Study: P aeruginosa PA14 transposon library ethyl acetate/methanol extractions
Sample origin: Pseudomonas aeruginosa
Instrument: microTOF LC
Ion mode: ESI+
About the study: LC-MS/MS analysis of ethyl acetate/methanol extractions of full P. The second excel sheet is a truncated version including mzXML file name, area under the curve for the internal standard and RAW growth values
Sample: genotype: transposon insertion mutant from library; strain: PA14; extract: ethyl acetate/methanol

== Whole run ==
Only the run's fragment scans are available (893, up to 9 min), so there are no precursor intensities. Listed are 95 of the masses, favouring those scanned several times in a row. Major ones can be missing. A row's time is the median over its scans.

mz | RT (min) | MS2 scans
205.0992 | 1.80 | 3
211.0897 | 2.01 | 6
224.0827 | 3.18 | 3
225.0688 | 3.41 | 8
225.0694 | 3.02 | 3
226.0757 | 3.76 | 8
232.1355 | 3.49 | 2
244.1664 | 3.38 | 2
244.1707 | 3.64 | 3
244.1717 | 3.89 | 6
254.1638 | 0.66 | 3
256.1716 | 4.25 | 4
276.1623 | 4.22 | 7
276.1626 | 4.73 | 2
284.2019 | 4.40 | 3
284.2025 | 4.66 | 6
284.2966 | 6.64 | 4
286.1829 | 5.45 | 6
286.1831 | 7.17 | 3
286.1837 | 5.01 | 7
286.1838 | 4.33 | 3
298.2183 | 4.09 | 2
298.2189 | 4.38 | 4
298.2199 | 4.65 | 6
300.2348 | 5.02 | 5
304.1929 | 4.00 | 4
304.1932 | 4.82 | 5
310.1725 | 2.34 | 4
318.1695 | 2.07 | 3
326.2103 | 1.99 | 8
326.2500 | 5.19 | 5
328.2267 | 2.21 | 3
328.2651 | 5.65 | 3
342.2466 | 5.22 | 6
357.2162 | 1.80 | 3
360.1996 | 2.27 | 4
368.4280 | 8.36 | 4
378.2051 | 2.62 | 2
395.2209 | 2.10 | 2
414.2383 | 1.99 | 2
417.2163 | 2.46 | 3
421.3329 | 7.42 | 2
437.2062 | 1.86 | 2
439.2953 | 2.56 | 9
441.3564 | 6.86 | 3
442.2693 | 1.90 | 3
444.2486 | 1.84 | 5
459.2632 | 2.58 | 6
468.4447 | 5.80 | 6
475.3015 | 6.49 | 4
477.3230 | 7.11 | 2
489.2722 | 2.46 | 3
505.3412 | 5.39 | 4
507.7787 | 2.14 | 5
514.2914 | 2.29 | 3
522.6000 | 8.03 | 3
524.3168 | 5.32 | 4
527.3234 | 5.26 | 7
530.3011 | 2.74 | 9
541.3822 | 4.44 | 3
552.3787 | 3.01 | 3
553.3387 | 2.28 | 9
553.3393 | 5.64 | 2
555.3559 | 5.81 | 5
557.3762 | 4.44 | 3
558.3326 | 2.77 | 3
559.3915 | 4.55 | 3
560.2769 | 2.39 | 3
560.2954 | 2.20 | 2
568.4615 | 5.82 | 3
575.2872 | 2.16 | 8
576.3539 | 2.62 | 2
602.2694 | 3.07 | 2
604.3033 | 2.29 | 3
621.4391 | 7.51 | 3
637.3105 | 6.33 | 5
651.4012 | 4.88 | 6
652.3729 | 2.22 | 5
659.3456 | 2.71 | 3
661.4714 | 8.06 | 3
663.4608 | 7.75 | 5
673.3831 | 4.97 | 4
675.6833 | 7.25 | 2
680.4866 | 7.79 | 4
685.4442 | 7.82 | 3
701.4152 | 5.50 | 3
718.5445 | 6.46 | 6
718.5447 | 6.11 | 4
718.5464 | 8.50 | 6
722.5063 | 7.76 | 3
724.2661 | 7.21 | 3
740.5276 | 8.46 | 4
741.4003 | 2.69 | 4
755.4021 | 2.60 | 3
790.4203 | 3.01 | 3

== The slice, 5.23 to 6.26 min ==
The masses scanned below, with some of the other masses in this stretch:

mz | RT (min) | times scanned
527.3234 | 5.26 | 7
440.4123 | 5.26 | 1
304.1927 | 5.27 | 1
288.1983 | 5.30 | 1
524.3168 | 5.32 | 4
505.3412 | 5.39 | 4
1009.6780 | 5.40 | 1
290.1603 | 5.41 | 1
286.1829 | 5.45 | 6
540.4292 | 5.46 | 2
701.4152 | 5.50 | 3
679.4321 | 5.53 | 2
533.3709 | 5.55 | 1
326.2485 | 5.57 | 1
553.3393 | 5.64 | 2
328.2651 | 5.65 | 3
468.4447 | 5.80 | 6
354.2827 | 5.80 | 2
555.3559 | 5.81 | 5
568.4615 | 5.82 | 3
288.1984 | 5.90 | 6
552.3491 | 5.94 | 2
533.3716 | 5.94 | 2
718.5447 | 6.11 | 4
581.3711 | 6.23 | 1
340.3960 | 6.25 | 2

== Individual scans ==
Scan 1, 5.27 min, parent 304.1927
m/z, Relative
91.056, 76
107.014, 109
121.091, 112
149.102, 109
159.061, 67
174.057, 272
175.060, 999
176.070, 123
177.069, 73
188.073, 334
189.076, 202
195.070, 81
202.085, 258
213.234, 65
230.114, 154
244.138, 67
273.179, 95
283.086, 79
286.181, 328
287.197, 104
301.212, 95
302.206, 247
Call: Tentative composition C18H26NO3+.

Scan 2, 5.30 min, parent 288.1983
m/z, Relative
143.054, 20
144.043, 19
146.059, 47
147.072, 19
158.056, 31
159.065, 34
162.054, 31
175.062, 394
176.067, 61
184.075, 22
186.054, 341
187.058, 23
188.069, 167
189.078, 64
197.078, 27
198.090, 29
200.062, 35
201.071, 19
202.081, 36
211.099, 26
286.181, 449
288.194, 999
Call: Probably not a sample metabolite as such: calcium adduct ion, CaC17H30N+.

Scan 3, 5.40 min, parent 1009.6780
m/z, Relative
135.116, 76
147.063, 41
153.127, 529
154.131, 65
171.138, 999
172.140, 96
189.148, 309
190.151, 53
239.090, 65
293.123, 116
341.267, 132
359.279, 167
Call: Tentatively Rha-C10-C10, CCCCCCCC(CC(=O)O)OC(=O)CC(CCCCCCC)OC1OC(C)C(O)C(O)C1O or a related isomer (C26H48O9, [2M+H]+). This ion alone may not settle the call.
Peak formulas, by exact mass: 135.116 C10H15+ | 147.063 C6H11O4+ | 153.127 C10H17O+ | 171.138 C10H19O2+ | 189.148 C10H21O3+ | 239.090 C12H15O5+ | 293.123 C12H21O8+ | 341.267 C20H37O4+ | 359.279 C20H39O5+

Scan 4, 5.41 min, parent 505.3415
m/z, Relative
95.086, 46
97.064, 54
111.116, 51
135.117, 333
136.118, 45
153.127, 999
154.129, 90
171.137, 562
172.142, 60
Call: Appears at about the same time as scan 3, and the two masses fit one molecule, C26H48O9, as [2M+H]+ there and [M+H]+ here. Likely Rha-C10-C10, CCCCCCCC(CC(=O)O)OC(=O)CC(CCCCCCC)OC1OC(C)C(O)C(O)C1O or a close isomer (C26H48O9, [M+H]+). Class: Fatty Acyls.
Peak formulas, by exact mass: 95.086 C7H11+ | 97.064 C6H9O+ | 111.116 C8H15+ | 135.117 C10H15+ | 153.127 C10H17O+ | 171.137 C10H19O2+

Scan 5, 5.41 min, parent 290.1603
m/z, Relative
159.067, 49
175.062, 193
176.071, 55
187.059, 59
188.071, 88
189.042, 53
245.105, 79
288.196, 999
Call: Probably not a sample metabolite as such: calcium adduct ion, CaC13H29NOCl+.

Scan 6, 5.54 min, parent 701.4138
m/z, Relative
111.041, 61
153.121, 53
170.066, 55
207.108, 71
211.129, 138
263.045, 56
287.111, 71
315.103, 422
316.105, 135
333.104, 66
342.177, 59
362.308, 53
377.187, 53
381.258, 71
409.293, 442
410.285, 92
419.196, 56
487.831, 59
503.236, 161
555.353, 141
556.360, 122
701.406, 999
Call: C34H62NaO13+; most likely C34H62O13 as [M+Na]+. No structure assigned. A better scan would help confirm this.
Peak formulas, by exact mass: 111.041 C4H8NaO2+ | 211.129 C10H20NaO3+ | 333.104 C10H21O12+ | 701.406 precursor
Chance of each structure for C34H62O13 [M+Na]+: CCCCCCCCCC(CC(=O)O)OC(=O)CC(CCCCCCC)OC1OC(C)C(O)C(O)C1OC1OC(C)C(O)C(O)C1O 28% | something else 72%

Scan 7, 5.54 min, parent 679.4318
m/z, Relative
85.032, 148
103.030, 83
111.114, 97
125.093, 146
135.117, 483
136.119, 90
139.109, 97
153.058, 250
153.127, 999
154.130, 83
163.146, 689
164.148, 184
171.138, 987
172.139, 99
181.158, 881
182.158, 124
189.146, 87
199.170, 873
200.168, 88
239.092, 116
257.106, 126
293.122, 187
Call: Comes out with scan 6, and the two masses fit one molecule, C34H62O13, as [M+Na]+ there and [M+H]+ here. Tentatively CCCCCCCCCC(CC(=O)O)OC(=O)CC(CCCCCCC)OC1OC(C)C(O)C(O)C1OC1OC(C)C(O)C(O)C1O or a related isomer (C34H62O13, [M+H]+). A better scan would help confirm this.
Peak formulas, by exact mass: 135.117 C10H15+ | 153.127 C10H17O+ | 163.146 C12H19+ | 171.138 C10H19O2+ | 181.158 C12H21O+ | 199.170 C12H23O2+ | 239.092 C12H15O5+ | 293.122 C12H21O8+
Chance of each structure for C34H62O13 [M+H]+: CCCCCCCCCC(CC(=O)O)OC(=O)CC(CCCCCCC)OC1OC(C)C(O)C(O)C1OC1OC(C)C(O)C(O)C1O 13% | CCCCCCCCCC(CC(=O)OC(CCCCCCC)CC(=O)O)OC1OC(C)C(O)C(O)C1OC1OC(C)C(O)C(O)C1O 11% | CCCCCCCCCC(CC(=O)O)OC(=O)CC(CCCCCCC)OC1OC(C)C(O)C(OC2OC(C)C(O)C(O)C2O)C1O 3% | something else 73%

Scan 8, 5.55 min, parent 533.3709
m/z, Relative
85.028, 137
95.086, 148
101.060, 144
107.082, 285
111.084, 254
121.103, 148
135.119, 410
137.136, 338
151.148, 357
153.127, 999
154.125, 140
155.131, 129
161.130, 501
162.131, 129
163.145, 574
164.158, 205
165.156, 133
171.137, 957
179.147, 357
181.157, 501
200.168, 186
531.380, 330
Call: Tentative composition C28H53O9+. A better scan would help confirm this. Some main peaks are unassigned, so the spectrum may be mixed.

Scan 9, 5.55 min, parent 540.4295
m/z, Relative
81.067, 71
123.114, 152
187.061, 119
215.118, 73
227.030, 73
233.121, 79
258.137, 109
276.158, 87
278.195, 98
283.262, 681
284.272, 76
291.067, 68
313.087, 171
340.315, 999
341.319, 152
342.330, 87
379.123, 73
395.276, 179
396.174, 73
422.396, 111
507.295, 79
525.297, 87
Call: The ion is C31H58NO6+. A better scan would help confirm this.

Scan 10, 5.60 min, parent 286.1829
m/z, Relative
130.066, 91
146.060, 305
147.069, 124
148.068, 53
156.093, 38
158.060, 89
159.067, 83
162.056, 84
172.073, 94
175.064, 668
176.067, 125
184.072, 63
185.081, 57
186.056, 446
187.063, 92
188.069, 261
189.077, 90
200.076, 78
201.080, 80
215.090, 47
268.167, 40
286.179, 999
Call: C18H24NO2+; most likely C18H23NO2 as [M+H]+. No structure assigned. Class: Quinolines and derivatives.
Peak formulas, by exact mass: 130.066 C9H8N+ | 146.060 C9H8NO+ | 158.060 C10H8NO+ | 162.056 C9H8NO2+ | 186.056 C11H8NO2+ | 188.069 C11H10NO2+ (C7H14 lost) | 268.167 C18H22NO+ (H2O lost) | 286.179 precursor

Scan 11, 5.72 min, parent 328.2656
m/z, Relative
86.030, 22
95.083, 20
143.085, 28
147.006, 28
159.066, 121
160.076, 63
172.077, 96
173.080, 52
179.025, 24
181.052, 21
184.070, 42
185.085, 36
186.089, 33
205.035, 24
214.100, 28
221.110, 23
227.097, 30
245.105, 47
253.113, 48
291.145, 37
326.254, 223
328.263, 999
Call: Tentative composition C22H34NO+. A better scan would help confirm this.

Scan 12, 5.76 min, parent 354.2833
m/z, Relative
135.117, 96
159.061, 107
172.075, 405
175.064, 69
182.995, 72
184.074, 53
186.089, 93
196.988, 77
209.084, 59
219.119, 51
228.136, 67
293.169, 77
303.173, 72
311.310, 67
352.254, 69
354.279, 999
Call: The ion is C24H36NO+. A better scan would help confirm this.

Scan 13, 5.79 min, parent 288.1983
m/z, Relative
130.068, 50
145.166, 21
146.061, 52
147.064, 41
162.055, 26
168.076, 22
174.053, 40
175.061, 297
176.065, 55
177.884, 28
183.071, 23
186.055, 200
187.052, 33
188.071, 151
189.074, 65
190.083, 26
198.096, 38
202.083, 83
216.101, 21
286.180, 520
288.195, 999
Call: Probably not a sample metabolite as such: calcium adduct ion, CaC17H30N+.

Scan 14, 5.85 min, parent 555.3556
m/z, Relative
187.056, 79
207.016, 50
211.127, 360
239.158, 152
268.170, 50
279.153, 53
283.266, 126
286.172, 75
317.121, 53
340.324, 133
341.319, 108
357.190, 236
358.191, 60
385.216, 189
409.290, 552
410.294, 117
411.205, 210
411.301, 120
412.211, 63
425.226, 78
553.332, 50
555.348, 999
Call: Tentatively CCCCCCCCCC(CC(=O)O)OC(=O)CC(CCCCCCC)OC1OC(C)C(O)C(O)C1O or a related isomer (C28H52O9, [M+Na]+). A better scan would help confirm this.
Peak formulas, by exact mass: 207.016 C6H7O8+ | 283.266 C18H35O2+ | 385.216 C18H34NaO7+ | 409.290 C22H42NaO5+ | 555.348 precursor
Chance of each structure for C28H52O9 [M+Na]+: CCCCCCCCCC(CC(=O)O)OC(=O)CC(CCCCCCC)OC1OC(C)C(O)C(O)C1O 34% | CCCCCCCCCC(CC(=O)OC(CCCCCCC)CC(=O)O)OC1OC(C)C(O)C(O)C1O 11% | something else 55%

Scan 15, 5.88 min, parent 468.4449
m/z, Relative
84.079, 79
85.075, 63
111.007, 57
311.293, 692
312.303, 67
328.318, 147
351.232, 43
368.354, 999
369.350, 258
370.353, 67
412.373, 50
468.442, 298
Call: Tentatively CCCCCCCCCCCCCCCCCC(=O)OCCN1C(C)(C)CC(O)CC1(C)C or a related isomer (C29H57NO3, [M+H]+). Class: Fatty Acyls.
Peak formulas, by exact mass: 84.079 C5H10N+ | 311.293 C20H39O2+ | 328.318 C20H42NO2+ | 368.354 C23H46NO2+ | 369.350 C27H45+ | 468.442 precursor

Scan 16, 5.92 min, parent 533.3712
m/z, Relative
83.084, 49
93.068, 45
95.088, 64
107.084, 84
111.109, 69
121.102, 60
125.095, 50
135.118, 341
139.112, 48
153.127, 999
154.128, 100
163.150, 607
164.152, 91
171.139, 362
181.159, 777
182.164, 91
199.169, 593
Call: Tentatively CCCCCCCCCC(CC(=O)OC(CCCCCCC)CC(=O)O)OC1OC(C)C(O)C(O)C1O or a related isomer (C28H52O9, [M+H]+). Class: Fatty Acyls.
Peak formulas, by exact mass: 83.084 C6H11+ | 107.084 C8H11+ | 121.102 C9H13+ | 125.095 C8H13O+ | 135.118 C10H15+ | 139.112 C9H15O+ | 153.127 C10H17O+ | 163.150 C12H19+ | 171.139 C10H19O2+ | 181.159 C12H21O+ | 199.169 C12H23O2+
Chance of each structure for C28H52O9 [M+H]+: CCCCCCCCCC(CC(=O)OC(CCCCCCC)CC(=O)O)OC1OC(C)C(O)C(O)C1O 26% | CCCCCCCCCC(CC(=O)O)OC(=O)CC(CCCCCCC)OC1OC(C)C(O)C(O)C1O 18% | something else 56%

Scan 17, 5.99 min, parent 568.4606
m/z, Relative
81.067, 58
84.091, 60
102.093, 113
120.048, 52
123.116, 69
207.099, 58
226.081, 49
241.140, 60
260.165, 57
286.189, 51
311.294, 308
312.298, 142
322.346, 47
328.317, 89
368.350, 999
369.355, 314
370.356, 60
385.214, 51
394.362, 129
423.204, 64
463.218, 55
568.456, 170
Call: C33H62NO6+; most likely C33H61NO6 as [M+H]+. No structure assigned. A better scan would help confirm this.
Peak formulas, by exact mass: 102.093 C5H12NO+ | 123.116 C9H15+ | 260.165 C16H22NO2+ | 311.294 C20H39O2+ | 322.346 C22H44N+ | 328.317 C20H42NO2+ | 368.350 C23H46NO2+ | 568.456 precursor
Chance of each structure for C33H61NO6 [M+H]+: CCCCCCCCCCCCCCCCCC(=O)OCCN1C(C)(C)CC(OC(=O)CCC(=O)O)CC1(C)C (in silico) 15% | something else 85%

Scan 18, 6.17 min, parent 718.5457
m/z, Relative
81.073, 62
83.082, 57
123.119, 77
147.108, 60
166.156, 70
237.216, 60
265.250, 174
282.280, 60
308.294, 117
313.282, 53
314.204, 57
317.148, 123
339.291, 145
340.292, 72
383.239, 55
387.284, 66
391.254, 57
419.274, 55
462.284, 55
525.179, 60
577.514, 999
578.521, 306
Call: Tentative composition C39H77NO8P+.
Peak formulas, by exact mass: 265.250 C18H33O+ | 282.280 C18H36NO+ | 308.294 C20H38NO+ | 339.291 C21H39O3+

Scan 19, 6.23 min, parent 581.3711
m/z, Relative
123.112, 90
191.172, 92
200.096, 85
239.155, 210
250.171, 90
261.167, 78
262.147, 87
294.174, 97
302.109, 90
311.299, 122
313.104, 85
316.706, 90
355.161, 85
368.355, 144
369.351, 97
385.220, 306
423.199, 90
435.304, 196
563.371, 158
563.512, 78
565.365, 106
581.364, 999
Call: Tentative composition C30H54NaO9+. A better scan would help confirm this.

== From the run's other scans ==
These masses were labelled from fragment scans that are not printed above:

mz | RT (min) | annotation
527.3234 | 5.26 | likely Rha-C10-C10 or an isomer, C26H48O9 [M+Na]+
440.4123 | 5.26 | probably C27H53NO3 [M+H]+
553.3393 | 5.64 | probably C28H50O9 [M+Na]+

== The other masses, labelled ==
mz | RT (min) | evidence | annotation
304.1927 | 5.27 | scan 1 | tentatively C18H26NO3+
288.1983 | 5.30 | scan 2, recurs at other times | probably a calcium adduct ion (perhaps background, or a peak's tail)
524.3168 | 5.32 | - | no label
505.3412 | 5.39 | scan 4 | likely Rha-C10-C10 or an isomer, C26H48O9 [M+H]+
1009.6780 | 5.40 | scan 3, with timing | probably [2M+H]+ of the molecule that gives 505.3412 (likely Rha-C10-C10 or an isomer)
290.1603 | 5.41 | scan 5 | probably a calcium adduct ion
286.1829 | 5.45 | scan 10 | probably C18H23NO2 [M+H]+
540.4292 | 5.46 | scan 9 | probably C31H58NO6+
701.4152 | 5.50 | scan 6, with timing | probably [M+Na]+ of the molecule that gives 679.4321 (C34H62O13)
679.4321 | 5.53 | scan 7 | tentatively CCCCCCCCCC(CC(=O)O)OC(=O)CC(CCCCCCC)OC1OC(C)C(O)C(O)C1OC1OC(C)C(O)C(O)C1O or an isomer, C34H62O13 [M+H]+
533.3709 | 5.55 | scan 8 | tentatively C28H53O9+ (the spectrum may be mixed)
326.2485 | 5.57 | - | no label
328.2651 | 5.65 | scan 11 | tentatively C22H34NO+
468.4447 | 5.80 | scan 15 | tentatively CCCCCCCCCCCCCCCCCC(=O)OCCN1C(C)(C)CC(O)CC1(C)C or an isomer, C29H57NO3 [M+H]+, usually a lab contaminant
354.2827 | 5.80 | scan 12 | probably C24H36NO+
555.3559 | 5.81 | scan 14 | tentatively CCCCCCCCCC(CC(=O)O)OC(=O)CC(CCCCCCC)OC1OC(C)C(O)C(O)C1O or an isomer, C28H52O9 [M+Na]+
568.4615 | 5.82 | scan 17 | probably C33H61NO6 [M+H]+
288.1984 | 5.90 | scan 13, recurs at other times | probably a calcium adduct ion (perhaps background, or a peak's tail)
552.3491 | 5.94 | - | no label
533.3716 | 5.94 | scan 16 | tentatively CCCCCCCCCC(CC(=O)OC(CCCCCCC)CC(=O)O)OC1OC(C)C(O)C(O)C1O or an isomer, C28H52O9 [M+H]+
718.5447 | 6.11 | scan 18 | tentatively C39H77NO8P+
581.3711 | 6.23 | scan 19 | tentatively C30H54NaO9+
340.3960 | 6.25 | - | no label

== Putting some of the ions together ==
- At 5.39 min, 2 masses probably come from one molecule, likely Rha-C10-C10 or an isomer (C26H48O9): 505.3412 [M+H]+ and 1009.6780 [2M+H]+.
- At 5.53 min, 2 masses probably come from one molecule, tentatively CCCCCCCCCC(CC(=O)O)OC(=O)CC(CCCCCCC)OC1OC(C)C(O)C(O)C1OC1OC(C)C(O)C(O)C1O or an isomer (C34H62O13): 679.4321 [M+H]+ and 701.4152 [M+Na]+.